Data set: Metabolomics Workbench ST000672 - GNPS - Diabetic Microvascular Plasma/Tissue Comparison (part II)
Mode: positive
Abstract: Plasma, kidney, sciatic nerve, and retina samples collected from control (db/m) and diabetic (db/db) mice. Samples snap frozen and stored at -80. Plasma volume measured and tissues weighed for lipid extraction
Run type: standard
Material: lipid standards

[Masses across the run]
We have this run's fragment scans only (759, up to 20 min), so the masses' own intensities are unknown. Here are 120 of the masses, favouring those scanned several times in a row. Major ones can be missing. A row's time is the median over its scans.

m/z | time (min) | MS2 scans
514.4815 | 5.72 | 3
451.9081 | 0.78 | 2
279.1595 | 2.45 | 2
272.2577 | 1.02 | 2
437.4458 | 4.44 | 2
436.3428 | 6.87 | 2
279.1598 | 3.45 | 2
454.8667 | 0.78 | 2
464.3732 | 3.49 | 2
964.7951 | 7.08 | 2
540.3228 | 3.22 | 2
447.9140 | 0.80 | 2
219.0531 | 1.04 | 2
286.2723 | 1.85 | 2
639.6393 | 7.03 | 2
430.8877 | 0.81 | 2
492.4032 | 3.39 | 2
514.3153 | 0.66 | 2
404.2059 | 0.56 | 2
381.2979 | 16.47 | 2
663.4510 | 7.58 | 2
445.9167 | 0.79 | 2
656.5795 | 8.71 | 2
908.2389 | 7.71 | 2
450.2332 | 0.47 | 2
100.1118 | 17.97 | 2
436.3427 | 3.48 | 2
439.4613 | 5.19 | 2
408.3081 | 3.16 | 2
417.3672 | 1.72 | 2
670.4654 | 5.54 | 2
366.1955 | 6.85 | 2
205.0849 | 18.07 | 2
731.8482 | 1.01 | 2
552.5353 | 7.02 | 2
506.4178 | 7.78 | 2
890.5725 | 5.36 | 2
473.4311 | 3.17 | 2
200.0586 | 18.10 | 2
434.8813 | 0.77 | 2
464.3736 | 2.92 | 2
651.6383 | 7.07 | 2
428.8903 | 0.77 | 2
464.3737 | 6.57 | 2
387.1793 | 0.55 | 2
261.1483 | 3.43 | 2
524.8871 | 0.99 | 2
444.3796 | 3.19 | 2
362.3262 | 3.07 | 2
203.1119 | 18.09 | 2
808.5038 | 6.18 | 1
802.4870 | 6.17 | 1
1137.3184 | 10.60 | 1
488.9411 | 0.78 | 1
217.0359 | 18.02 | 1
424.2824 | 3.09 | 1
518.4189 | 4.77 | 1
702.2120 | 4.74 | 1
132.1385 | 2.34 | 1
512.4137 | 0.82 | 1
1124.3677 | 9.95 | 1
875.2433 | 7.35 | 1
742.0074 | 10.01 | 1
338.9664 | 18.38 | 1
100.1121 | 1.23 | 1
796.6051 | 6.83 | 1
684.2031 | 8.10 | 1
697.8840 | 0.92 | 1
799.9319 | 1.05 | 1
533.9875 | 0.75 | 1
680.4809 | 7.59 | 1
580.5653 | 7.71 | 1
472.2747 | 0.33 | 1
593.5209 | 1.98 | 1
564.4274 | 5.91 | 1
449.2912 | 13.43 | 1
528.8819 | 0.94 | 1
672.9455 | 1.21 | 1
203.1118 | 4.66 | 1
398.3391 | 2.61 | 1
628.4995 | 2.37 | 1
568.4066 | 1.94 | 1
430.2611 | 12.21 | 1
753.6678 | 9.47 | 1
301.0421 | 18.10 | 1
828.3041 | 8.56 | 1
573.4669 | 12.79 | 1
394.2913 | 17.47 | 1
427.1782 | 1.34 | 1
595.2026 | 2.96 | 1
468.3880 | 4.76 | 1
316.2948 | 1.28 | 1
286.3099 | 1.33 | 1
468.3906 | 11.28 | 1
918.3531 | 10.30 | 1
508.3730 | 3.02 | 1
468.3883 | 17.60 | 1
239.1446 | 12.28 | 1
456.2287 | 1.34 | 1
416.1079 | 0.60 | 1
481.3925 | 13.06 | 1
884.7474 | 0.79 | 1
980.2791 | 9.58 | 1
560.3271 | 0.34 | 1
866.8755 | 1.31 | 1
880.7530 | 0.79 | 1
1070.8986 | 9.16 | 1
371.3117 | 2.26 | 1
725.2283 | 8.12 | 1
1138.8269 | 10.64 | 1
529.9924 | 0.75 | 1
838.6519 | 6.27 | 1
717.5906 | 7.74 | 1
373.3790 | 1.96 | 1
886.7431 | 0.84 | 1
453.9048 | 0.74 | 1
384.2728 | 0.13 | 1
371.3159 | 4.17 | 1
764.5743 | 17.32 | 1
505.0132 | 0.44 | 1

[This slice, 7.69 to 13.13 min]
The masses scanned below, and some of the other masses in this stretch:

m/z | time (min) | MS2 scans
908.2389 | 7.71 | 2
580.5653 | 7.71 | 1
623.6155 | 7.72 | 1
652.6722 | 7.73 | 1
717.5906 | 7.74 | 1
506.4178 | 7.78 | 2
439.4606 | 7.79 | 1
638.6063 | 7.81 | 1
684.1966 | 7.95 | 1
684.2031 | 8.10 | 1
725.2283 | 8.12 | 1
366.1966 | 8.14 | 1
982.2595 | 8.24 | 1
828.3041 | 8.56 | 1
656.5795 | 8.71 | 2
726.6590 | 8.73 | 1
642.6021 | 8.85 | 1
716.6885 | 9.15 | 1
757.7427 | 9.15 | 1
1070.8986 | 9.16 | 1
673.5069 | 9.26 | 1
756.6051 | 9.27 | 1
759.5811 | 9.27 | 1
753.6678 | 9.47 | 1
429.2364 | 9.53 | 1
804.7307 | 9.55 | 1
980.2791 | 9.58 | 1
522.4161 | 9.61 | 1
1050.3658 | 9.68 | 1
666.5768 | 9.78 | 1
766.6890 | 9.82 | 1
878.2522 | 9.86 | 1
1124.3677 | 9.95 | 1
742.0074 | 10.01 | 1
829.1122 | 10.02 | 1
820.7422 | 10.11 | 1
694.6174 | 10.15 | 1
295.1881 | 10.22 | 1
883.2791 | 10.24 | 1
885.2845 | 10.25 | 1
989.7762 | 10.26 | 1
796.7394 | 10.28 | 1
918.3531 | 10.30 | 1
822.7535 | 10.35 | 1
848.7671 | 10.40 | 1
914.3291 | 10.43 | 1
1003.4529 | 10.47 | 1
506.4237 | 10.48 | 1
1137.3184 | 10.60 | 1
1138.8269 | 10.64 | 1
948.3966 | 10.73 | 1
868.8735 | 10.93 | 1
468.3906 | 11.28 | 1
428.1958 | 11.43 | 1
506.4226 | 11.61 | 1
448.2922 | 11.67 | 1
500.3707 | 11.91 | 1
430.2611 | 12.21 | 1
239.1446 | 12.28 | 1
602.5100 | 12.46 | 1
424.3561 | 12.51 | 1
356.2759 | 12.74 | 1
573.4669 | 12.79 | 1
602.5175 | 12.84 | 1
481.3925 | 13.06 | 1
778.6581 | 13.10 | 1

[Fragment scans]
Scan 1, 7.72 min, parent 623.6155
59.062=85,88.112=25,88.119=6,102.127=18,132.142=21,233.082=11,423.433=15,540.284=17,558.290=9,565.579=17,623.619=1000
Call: Low-mass fragments fit 102.127 C6H16N+, 88.112 C5H14N+. No confident formula. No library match.

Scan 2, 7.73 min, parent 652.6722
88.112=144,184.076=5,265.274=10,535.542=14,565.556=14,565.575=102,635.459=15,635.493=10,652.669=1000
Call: Low-mass fragments fit 88.112 C5H14N+. Tentative formulas, best first: C46H86N+ 0.47. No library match.

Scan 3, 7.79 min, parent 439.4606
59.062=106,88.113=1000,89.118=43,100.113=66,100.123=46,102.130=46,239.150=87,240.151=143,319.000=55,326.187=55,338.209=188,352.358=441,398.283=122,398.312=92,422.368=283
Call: Low-mass fragments fit 100.113 C6H14N+, 88.113 C5H14N+. Tentative formulas, best first: C28H59N2O+ 0.18. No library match.

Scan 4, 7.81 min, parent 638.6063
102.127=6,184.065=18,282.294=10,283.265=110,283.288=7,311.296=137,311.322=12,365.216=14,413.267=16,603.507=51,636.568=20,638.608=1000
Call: Best ion formula, uncertain: C40H80NO4+. A better scan would help confirm this.
Annotated peaks: 638.608: precursor | 311.296: C20H39O2+ | 283.265: C18H35O2+ | 102.127: C6H16N+

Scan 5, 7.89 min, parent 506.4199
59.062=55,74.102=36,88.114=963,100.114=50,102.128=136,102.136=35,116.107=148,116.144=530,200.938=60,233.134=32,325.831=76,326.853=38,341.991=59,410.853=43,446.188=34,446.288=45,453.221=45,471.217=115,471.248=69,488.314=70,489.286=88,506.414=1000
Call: Low-mass fragments fit 116.144 C7H18N+, 102.128 C6H16N+, 100.114 C6H14N+, 88.114 C5H14N+. Tentative formulas, best first: C31H56NO4+ 0.43. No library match.

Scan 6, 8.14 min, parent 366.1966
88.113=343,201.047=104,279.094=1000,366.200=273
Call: Low-mass fragments fit 88.113 C5H14N+. Tentative formulas, best first: C24H29ClN+ 0.21. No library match.

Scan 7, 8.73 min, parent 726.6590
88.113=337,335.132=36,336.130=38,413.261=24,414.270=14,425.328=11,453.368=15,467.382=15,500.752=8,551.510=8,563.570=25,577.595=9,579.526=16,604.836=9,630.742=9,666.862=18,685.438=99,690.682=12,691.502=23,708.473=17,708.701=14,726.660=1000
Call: Composition C44H88NO6+; not identified further. A better scan would help confirm this.

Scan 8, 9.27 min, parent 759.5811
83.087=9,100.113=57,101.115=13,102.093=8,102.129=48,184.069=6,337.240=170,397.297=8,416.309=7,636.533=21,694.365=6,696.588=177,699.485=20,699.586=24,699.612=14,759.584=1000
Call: Low-mass fragments fit 102.129 C6H16N+, 100.113 C6H14N+. No confident formula. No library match.

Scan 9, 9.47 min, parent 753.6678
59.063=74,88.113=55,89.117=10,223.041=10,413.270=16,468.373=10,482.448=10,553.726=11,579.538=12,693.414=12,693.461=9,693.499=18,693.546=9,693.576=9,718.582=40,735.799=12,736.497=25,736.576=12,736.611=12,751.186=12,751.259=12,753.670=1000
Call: Composition C45H89N2O6+; not identified further. This ion alone may not settle the call.

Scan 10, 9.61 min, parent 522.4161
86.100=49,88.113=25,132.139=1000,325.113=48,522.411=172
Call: Low-mass fragments fit 132.139 C7H18NO+. Tentative formulas, best first: C31H56NO5+ 0.32. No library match.

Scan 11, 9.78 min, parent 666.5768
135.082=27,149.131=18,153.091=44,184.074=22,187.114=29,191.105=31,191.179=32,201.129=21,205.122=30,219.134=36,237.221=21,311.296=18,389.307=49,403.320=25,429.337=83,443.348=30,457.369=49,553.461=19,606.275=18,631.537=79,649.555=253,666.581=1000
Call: Ion C44H76NO3+, likely [M+NH4]+ of C44H72O3; structure open.
Annotated peaks: 666.581: precursor | 649.555: C44H73O3+ loss of NH3 | 553.461: C37H61O3+ | 457.369: C30H49O3+ | 429.337: C28H45O3+ | 403.320: C26H43O3+ | 389.307: C25H41O3+ | 311.296: C20H39O2+ | 237.221: C16H29O+ | 205.122: C13H17O2+ | 201.129: C14H17O+ | 191.179: C14H23+ | 191.105: C12H15O2+ | 187.114: C13H15O+ | 153.091: C9H13O2+ | 149.131: C11H17+ | 135.082: C9H11O+
Candidates for C44H72O3 [M+NH4]+, with the chance of each: CCCCCCCCCCCCCCCC(=O)Oc1cc2c(c(C)c1C)OC(C)(CCC=C(C)CCC=C(C)CCC=C(C)C)CC2 (in silico) (0.18) | not listed (0.82)

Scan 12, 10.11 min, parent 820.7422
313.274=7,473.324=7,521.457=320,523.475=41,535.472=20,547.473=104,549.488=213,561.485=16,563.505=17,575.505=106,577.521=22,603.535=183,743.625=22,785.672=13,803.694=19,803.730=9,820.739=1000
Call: Lipid: TG 48:2 (C51H94O6, [M+NH4]+). Only the total of carbons and double bonds is known.
Annotated peaks: 820.739: precursor | 603.535: C39H71O4+ | 577.521: C37H69O4+ | 575.505: C37H67O4+ | 563.505: C36H67O4+ | 561.485: C36H65O4+ | 549.488: C35H65O4+ | 547.473: C35H63O4+ | 535.472: C34H63O4+ | 523.475: C33H63O4+ | 521.457: C33H61O4+

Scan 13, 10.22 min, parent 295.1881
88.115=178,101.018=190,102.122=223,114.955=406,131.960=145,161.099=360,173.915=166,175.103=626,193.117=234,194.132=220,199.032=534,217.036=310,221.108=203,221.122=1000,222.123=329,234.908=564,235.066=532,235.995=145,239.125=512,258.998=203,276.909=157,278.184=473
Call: Losses from the precursor: C4H8 to 239.125. No confident formula. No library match.

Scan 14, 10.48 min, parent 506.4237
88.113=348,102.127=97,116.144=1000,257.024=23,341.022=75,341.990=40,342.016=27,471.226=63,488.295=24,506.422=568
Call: Low-mass fragments fit 116.144 C7H18N+, 102.127 C6H16N+, 88.113 C5H14N+. Tentative formulas, best first: C31H56NO4+ 0.16. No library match.

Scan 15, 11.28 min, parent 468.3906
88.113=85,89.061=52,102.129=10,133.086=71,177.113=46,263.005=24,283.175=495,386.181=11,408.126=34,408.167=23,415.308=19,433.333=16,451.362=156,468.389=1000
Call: [M+NH4]+ of C24H50O7; a weak lead is Hexaethylene glycol monododecyl ether, CCCCCCCCCCCCOCCOCCOCCOCCOCCOCCO or something close to it. Class: Organooxygen compounds.
Annotated peaks: 468.389: precursor | 451.362: C24H51O7+ loss of NH3 | 283.175: C12H27O7+
Candidates for C24H50O7 [M+NH4]+, with the chance of each: Hexaethylene glycol monododecyl ether, CCCCCCCCCCCCOCCOCCOCCOCCOCCOCCO (0.27) | CCCCCCCCCCC(C)OCCOCCOCCOCCOCCOCCO (in silico) (0.04) | CCCCCCCC(CCCC)OCCOCCOCCOCCOCCOCCO (0.03) | not listed (0.66)

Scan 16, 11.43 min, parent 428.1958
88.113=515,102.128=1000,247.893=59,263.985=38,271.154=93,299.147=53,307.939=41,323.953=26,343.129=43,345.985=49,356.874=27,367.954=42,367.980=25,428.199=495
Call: Low-mass fragments fit 102.128 C6H16N+, 88.113 C5H14N+. Tentative formulas, best first: C26H26N3O3+ 0.14. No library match.

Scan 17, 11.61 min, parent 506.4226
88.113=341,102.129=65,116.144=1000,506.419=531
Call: Low-mass fragments fit 116.144 C7H18N+, 102.129 C6H16N+, 88.113 C5H14N+. Tentative formulas, best first: C31H56NO4+ 0.29; C28H60NO4S+ 0.15. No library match.

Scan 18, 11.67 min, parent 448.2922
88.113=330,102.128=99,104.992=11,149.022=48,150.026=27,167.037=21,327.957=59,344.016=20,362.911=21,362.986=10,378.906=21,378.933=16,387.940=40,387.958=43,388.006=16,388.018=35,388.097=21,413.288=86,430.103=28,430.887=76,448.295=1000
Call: Low-mass fragments fit 102.128 C6H16N+, 88.113 C5H14N+. No confident formula. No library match.

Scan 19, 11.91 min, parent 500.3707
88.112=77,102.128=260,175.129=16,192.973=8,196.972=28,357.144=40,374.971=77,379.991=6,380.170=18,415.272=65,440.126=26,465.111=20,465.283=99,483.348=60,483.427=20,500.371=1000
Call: Losses from the precursor: NH3 to 483.348. Low-mass fragments fit 102.128 C6H16N+, 88.112 C5H14N+. No confident formula. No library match.

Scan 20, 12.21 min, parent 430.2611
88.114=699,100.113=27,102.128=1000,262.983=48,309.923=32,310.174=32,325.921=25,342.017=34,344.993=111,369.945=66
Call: Low-mass fragments fit 102.128 C6H16N+, 88.114 C5H14N+. Tentative formulas, best first: C22H40NO5S+ 0.27; C25H36NO5+ 0.09. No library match.

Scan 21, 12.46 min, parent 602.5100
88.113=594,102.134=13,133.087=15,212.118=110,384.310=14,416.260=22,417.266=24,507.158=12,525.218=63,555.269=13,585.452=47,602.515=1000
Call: Low-mass fragments fit 88.113 C5H14N+. Tentative formulas, best first: C38H68NO4+ 0.18. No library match.

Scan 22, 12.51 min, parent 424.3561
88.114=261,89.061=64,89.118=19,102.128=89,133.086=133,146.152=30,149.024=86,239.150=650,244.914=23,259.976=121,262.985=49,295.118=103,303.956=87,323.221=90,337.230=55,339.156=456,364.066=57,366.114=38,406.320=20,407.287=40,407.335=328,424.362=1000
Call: Low-mass fragments fit 102.128 C6H16N+, 89.061 C4H9O2+, 88.114 C5H14N+. No confident formula. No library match.

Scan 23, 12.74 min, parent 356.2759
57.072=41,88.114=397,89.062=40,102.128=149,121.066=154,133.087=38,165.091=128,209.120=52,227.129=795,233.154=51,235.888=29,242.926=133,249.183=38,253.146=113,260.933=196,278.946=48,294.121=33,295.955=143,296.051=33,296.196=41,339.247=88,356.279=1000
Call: Best ion formula, uncertain: C20H38NO4+.
Annotated peaks: 356.279: precursor | 227.129: C12H19O4+ | 165.091: C10H13O2+ | 121.066: C8H9O+ | 102.128: C6H16N+ | 88.114: C5H14N+

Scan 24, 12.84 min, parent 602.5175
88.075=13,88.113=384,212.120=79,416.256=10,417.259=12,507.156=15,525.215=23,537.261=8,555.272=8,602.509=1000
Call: Low-mass fragments fit 88.113 C5H14N+. Tentative formulas, best first: C38H68NO4+ 0.09. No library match.

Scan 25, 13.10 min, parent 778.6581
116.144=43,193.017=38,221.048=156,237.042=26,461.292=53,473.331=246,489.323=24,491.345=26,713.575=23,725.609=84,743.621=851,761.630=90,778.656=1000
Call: Losses from the precursor: NH3 to 761.630, H2O + NH3 to 743.621. Low-mass fragments fit 116.144 C7H18N+. No confident formula. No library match.

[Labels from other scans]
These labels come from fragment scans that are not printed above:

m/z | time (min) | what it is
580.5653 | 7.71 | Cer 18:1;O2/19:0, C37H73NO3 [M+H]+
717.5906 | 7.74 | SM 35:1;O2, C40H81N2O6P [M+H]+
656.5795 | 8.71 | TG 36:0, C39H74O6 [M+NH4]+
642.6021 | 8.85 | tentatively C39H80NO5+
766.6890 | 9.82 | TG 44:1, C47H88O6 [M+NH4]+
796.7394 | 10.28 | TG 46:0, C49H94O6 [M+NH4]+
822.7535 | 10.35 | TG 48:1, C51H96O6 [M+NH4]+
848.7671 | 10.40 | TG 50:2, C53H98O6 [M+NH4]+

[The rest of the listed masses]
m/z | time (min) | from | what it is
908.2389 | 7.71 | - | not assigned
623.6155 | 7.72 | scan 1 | not assigned
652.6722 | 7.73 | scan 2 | not assigned
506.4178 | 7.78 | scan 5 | not assigned
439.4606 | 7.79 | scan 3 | not assigned
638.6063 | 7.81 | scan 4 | tentatively C40H80NO4+
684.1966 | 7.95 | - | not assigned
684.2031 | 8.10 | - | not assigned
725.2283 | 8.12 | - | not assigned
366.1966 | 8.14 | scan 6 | not assigned
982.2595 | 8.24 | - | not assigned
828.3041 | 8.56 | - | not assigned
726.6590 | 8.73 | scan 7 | probably C44H88NO6+
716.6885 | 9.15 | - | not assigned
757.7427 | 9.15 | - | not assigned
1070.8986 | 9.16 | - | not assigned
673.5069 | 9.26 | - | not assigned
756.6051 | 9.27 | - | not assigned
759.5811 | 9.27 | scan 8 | not assigned
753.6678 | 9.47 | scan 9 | probably C45H89N2O6+
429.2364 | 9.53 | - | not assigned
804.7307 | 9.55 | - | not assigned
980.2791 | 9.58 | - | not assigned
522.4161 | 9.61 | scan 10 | not assigned
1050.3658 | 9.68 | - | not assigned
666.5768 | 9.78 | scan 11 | probably C44H72O3 [M+NH4]+
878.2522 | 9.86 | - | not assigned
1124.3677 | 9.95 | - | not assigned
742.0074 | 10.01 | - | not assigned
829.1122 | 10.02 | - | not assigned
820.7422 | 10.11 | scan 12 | TG 48:2, C51H94O6 [M+NH4]+
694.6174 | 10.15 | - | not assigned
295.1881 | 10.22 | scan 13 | not assigned
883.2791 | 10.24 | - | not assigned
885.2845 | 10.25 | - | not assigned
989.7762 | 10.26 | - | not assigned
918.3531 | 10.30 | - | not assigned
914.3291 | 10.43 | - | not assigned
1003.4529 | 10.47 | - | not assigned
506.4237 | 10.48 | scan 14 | not assigned
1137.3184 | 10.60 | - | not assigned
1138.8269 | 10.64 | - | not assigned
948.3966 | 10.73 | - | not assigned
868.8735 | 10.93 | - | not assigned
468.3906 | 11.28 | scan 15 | tentatively Hexaethylene glycol monododecyl ether or an isomer, C24H50O7 [M+NH4]+, usually a lab contaminant
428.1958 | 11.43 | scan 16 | not assigned
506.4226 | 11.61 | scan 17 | not assigned
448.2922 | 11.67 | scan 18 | not assigned
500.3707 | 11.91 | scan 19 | not assigned
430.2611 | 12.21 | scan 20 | not assigned
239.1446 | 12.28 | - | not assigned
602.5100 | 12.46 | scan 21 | not assigned
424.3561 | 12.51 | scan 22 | not assigned
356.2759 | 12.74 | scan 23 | tentatively C20H38NO4+
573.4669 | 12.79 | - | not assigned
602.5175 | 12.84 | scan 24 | not assigned
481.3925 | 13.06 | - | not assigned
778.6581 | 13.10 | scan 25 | not assigned